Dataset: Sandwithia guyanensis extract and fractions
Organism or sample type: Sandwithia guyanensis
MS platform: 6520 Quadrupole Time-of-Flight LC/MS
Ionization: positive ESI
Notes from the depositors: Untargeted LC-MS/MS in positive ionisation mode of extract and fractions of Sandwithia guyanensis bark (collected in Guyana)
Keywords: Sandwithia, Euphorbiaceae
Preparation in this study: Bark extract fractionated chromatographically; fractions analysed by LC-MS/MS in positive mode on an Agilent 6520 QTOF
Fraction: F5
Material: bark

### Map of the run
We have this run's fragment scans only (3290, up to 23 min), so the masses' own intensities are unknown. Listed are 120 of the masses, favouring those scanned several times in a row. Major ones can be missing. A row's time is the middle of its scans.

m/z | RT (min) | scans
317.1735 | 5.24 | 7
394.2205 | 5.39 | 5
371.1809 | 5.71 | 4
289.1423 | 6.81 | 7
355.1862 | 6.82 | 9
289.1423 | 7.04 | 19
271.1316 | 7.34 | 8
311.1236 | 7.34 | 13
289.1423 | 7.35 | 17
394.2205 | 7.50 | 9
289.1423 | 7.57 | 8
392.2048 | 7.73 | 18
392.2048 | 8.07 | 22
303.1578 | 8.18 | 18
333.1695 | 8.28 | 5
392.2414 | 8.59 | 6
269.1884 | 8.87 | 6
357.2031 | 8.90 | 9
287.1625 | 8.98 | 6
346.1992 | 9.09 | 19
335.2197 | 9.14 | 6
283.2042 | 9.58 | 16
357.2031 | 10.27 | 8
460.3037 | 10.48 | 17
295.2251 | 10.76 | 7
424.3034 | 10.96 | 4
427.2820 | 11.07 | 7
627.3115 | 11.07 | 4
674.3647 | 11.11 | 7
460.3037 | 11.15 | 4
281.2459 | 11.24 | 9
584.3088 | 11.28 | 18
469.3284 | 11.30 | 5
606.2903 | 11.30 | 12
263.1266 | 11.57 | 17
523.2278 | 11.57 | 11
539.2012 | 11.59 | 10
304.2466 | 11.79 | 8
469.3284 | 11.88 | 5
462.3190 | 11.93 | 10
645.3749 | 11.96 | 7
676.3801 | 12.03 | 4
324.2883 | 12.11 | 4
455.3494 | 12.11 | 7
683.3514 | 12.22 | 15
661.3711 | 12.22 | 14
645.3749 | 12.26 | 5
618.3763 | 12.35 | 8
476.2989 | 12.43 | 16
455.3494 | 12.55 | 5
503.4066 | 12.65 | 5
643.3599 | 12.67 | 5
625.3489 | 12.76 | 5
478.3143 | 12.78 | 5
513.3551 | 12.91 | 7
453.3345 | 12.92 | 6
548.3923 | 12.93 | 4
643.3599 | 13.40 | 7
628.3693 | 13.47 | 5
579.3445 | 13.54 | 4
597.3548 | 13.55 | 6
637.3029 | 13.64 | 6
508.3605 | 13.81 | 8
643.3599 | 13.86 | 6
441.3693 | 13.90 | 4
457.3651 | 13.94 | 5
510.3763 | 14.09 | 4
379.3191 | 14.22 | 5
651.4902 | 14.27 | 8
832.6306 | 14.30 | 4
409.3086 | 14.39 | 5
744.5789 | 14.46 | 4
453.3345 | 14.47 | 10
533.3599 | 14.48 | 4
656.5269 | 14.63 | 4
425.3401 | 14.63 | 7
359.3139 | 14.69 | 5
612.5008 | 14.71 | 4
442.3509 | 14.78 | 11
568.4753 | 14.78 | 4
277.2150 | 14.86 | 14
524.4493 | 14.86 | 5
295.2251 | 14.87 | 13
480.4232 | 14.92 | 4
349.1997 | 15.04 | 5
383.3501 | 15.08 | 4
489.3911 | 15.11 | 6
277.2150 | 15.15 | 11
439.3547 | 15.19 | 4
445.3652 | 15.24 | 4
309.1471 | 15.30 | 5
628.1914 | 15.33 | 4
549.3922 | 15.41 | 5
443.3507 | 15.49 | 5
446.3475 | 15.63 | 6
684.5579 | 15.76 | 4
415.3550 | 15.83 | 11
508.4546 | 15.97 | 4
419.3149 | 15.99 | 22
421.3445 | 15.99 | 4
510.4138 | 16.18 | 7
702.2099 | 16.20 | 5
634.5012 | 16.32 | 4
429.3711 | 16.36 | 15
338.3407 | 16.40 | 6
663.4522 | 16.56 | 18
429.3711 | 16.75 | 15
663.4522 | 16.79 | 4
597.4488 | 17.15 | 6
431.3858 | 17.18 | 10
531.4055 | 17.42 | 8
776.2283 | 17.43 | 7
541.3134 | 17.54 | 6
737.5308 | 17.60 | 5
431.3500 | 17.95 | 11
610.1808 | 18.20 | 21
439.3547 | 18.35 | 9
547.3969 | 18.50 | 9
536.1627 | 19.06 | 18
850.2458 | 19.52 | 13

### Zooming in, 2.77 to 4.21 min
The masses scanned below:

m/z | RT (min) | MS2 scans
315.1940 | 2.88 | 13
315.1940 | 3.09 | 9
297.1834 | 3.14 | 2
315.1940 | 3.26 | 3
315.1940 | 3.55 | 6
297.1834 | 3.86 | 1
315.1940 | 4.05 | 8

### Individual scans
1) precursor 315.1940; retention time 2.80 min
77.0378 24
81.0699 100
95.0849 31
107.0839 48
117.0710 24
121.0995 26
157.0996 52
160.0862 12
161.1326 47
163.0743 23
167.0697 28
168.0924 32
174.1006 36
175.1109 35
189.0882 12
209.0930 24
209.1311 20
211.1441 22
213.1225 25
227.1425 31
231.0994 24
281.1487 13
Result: Ion formula C20H27O3+; adduct and structure open.

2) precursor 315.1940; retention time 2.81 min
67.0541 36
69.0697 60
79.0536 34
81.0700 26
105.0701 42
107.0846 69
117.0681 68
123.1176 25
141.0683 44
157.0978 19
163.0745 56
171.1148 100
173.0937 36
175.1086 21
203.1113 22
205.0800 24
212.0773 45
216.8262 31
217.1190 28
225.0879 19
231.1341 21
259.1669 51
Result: Ion formula C20H27O3+; adduct and structure open. Some main peaks are unassigned, so the spectrum may be mixed.

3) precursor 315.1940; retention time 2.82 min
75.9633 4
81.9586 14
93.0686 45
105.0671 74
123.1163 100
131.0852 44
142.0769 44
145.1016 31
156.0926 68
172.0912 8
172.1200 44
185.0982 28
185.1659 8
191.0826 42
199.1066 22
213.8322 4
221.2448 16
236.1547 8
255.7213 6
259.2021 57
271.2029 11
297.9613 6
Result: Ion formula C20H27O3+; adduct and structure open.

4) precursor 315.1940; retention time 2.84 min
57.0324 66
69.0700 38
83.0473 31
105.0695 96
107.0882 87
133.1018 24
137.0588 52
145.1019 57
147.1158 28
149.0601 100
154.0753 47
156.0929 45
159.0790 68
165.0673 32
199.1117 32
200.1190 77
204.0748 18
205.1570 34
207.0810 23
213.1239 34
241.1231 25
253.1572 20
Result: Ion formula C20H27O3+; adduct and structure open.

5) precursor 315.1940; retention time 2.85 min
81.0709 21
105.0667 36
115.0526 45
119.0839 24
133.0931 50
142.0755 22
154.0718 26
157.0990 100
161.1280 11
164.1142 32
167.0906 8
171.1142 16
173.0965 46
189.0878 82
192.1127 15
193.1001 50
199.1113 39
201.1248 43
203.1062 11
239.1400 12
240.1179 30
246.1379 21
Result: Ion C20H27O3+, likely [M+H]+ of C20H26O3; structure open. Some main peaks are unassigned, so the spectrum may be mixed.

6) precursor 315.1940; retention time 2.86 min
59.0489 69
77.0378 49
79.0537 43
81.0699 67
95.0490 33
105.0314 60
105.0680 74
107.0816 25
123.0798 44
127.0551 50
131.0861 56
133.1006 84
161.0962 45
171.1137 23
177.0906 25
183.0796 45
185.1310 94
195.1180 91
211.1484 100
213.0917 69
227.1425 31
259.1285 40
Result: Ion C20H27O3+, likely [M+H]+ of C20H26O3; structure open.
Annotated peaks:
  227.1425 = C16H19O+
  213.0917 = C14H13O2+
  211.1484 = C16H19+
  183.0796 = C13H11O+
  177.0906 = C11H13O2+
  161.0962 = C11H13O+
  133.1006 = C10H13+
  131.0861 = C10H11+
  127.0551 = C10H7+
  123.0798 = C8H11O+
  95.0490 = C6H7O+
  81.0699 = C6H9+
  79.0537 = C6H7+
  77.0378 = C6H5+
  59.0489 = C3H7O+

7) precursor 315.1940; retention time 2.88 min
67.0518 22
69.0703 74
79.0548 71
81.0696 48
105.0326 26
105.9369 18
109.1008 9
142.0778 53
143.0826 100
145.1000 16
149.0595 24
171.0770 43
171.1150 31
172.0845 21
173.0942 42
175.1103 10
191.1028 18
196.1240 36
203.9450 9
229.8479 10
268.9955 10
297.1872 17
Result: Ion formula C20H27O3+; adduct and structure open.

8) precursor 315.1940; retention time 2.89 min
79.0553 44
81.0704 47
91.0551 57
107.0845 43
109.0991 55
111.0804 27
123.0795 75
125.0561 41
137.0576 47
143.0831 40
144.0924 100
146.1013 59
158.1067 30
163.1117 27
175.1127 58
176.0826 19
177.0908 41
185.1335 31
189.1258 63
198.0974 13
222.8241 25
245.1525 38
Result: Ion formula C20H27O3+; adduct and structure open.

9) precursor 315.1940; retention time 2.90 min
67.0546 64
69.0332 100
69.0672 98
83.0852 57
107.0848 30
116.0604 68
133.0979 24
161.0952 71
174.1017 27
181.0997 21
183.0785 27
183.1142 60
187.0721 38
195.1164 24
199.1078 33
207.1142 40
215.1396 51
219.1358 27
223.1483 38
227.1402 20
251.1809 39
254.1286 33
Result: Ion formula C20H27O3+; adduct and structure open.

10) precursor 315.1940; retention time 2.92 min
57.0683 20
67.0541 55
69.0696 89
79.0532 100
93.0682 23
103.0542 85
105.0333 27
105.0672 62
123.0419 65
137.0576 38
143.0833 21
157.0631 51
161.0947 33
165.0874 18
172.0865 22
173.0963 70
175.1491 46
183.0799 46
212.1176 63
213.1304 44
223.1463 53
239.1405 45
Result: Ion formula C20H27O3+; adduct and structure open.

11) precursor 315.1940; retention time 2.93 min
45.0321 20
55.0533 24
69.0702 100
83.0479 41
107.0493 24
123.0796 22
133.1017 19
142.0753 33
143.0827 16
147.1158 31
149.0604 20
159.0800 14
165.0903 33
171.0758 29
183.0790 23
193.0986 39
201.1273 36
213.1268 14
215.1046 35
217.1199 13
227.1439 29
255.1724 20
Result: Ion formula C20H27O3+; adduct and structure open.
Annotated peaks:
  227.1439 = C16H19O+
  213.1268 = C15H17O+
  201.1273 = C14H17O+
  165.0903 = C10H13O2+
  159.0800 = C11H11O+
  149.0604 = C9H9O2+
  133.1017 = C10H13+
  123.0796 = C8H11O+
  107.0493 = C7H7O+
  69.0702 = C5H9+
  55.0533 = C4H7+

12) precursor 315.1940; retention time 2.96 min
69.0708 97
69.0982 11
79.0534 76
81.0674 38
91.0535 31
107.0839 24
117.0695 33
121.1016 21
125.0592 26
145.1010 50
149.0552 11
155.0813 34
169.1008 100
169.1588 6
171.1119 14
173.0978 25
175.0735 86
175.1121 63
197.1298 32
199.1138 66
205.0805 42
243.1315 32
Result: Ion formula C20H27O3+; adduct and structure open.
Annotated peaks:
  175.1121 = C12H15O+
  169.1588 = C11H21O+
  169.1008 = C13H13+
  145.1010 = C11H13+
  125.0592 = C7H9O2+
  117.0695 = C9H9+
  91.0535 = C7H7+
  79.0534 = C6H7+
  69.0708 = C5H9+

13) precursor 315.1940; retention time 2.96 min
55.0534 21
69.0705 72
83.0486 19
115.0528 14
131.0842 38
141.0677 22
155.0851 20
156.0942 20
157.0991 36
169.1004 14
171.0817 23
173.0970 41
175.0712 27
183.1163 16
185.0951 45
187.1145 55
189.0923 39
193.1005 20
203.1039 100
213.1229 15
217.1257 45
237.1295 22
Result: Ion C20H27O3+, likely [M+H]+ of C20H26O3; structure open.

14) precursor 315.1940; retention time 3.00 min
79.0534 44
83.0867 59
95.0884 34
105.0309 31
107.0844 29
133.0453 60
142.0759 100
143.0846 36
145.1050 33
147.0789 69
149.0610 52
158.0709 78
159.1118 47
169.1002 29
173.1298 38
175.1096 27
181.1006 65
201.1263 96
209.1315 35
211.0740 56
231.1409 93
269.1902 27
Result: Ion formula probably C20H27O3+. Some main peaks are unassigned, so the spectrum may be mixed.

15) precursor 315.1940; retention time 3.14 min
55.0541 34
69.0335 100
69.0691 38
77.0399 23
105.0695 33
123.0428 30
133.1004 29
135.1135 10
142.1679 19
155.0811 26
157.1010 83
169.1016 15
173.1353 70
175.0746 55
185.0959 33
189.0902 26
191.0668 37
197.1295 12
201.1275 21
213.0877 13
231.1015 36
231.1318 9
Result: Ion formula C20H27O3+; adduct and structure open.
Annotated peaks:
  231.1015 = C14H15O3+
  201.1275 = C14H17O+
  189.0902 = C12H13O2+
  185.0959 = C13H13O+
  175.0746 = C11H11O2+
  169.1016 = C13H13+
  157.1010 = C12H13+
  133.1004 = C10H13+
  105.0695 = C8H9+
  69.0691 = C5H9+
  69.0335 = C4H5O+
  55.0541 = C4H7+

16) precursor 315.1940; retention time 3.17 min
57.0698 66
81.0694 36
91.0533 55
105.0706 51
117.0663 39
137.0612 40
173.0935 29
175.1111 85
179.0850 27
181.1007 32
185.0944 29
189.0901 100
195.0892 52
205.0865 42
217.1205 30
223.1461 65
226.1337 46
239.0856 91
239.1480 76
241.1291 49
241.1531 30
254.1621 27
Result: Ion formula C20H27O3+; adduct and structure open.

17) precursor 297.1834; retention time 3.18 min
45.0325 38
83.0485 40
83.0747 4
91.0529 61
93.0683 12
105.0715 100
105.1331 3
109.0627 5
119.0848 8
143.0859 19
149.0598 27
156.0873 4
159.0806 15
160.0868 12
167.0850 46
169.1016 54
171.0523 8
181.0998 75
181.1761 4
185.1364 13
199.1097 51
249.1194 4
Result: Ion formula C20H25O2+; adduct and structure open.

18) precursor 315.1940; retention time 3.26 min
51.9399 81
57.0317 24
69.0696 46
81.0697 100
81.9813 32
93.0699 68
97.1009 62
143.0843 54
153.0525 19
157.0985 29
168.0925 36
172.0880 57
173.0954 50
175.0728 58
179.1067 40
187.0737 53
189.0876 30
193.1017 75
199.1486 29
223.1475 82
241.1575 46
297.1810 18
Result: Ion formula C20H27O3+; adduct and structure open.
Annotated peaks:
  223.1475 = C17H19+
  199.1486 = C15H19+
  179.1067 = C11H15O2+
  173.0954 = C12H13O+
  172.0880 = C12H12O+•
  168.0925 = C13H12+•
  97.1009 = C7H13+
  93.0699 = C7H9+
  81.0697 = C6H9+
  69.0696 = C5H9+

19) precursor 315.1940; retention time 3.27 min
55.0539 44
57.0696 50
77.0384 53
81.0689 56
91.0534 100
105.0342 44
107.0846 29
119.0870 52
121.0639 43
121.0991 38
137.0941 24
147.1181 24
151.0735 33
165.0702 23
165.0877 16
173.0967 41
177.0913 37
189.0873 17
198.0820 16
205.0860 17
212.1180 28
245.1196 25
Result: Ion formula C20H27O3+; adduct and structure open.
Annotated peaks:
  205.0860 = C12H13O3+
  177.0913 = C11H13O2+
  173.0967 = C12H13O+
  165.0702 = C13H9+
  121.0639 = C8H9O+
  107.0846 = C8H11+
  105.0342 = C7H5O+
  91.0534 = C7H7+
  77.0384 = C6H5+
  57.0696 = C4H9+
  55.0539 = C4H7+
Ranked candidates for C20H26O3 [M+H]+:
  4-Oxoretinoic acid, CC(C=CC1=C(C)C(=O)CCC1(C)C)=CC=CC(C)=CC(=O)O 0.06
  CC(C=O)C1CCC2C(OC(=O)c3ccccc3)CCCC12C 0.04
  something else 0.90

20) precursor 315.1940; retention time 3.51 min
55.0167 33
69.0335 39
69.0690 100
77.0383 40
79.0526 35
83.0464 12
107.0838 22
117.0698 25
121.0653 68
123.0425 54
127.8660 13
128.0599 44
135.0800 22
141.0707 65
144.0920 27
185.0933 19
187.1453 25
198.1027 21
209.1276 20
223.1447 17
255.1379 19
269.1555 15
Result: Ion formula C20H27O3+; adduct and structure open.
Annotated peaks:
  255.1379 = C17H19O2+
  141.0707 = C11H9+
  135.0800 = C9H11O+
  121.0653 = C8H9O+
  117.0698 = C9H9+
  77.0383 = C6H5+
  69.0690 = C5H9+
  69.0335 = C4H5O+
Ranked candidates for C20H26O3 [M+H]+:
  Jolkinolide A, CC1=C2C(=CC3C4(C)CCCC(C)(C)C4CCC34OC24)OC1=O 0.13
  something else 0.87

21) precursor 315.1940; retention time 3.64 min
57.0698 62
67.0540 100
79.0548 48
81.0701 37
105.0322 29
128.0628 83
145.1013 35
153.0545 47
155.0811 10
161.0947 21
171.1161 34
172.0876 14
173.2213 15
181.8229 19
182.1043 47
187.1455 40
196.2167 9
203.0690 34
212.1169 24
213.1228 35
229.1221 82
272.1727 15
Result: Ion formula C20H27O3+; adduct and structure open.
Annotated peaks:
  229.1221 = C15H17O2+
  172.0876 = C12H12O+•
  171.1161 = C13H15+
  153.0545 = C8H9O3+
  145.1013 = C11H13+
  128.0628 = C10H8+•
  81.0701 = C6H9+
  79.0548 = C6H7+
  67.0540 = C5H7+
  57.0698 = C4H9+

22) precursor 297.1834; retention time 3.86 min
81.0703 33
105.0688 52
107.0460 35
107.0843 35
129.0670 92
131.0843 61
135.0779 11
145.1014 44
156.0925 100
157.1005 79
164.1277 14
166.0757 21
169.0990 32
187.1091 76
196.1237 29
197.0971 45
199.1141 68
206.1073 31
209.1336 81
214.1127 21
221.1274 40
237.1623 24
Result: Ion formula probably C20H25O2+.

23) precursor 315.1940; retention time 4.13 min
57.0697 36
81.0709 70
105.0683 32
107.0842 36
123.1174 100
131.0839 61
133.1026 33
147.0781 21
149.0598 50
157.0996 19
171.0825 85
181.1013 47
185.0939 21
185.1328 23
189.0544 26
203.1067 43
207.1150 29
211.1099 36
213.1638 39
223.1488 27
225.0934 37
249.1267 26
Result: Ion formula C20H27O3+; adduct and structure open.
Annotated peaks:
  249.1267 = C18H17O+
  223.1488 = C17H19+
  213.1638 = C16H21+
  203.1067 = C13H15O2+
  189.0544 = C11H9O3+
  185.1328 = C14H17+
  181.1013 = C14H13+
  149.0598 = C9H9O2+
  123.1174 = C9H15+
  81.0709 = C6H9+
  57.0697 = C4H9+

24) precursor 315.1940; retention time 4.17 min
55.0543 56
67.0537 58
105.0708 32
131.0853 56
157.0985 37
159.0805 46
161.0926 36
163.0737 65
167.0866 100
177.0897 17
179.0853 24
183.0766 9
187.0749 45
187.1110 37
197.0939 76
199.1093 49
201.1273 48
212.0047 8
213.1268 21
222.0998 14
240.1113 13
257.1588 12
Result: Ion formula C20H27O3+; adduct and structure open.
Annotated peaks:
  213.1268 = C15H17O+
  201.1273 = C14H17O+
  187.1110 = C13H15O+
  187.0749 = C12H11O2+
  167.0866 = C13H11+
  159.0805 = C11H11O+
  131.0853 = C10H11+
  105.0708 = C8H9+
  67.0537 = C5H7+
  55.0543 = C4H7+

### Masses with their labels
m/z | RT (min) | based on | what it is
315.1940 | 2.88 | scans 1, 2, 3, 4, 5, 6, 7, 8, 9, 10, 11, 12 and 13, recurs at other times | probably C20H26O3 [M+H]+ (the spectrum may be mixed) (perhaps background, or a peak's tail)
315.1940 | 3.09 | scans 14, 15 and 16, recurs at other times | tentatively C20H27O3+ (the spectrum may be mixed) (perhaps background, or a peak's tail)
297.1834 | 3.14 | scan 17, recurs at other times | probably C20H25O2+ (perhaps background, or a peak's tail)
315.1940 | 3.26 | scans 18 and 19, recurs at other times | C20H27O3+ (perhaps background, or a peak's tail)
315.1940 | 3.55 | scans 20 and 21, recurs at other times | C20H27O3+ (perhaps background, or a peak's tail)
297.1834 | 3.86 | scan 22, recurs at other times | tentatively C20H25O2+ (perhaps background, or a peak's tail)
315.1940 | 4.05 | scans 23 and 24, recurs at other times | C20H27O3+ (perhaps background, or a peak's tail)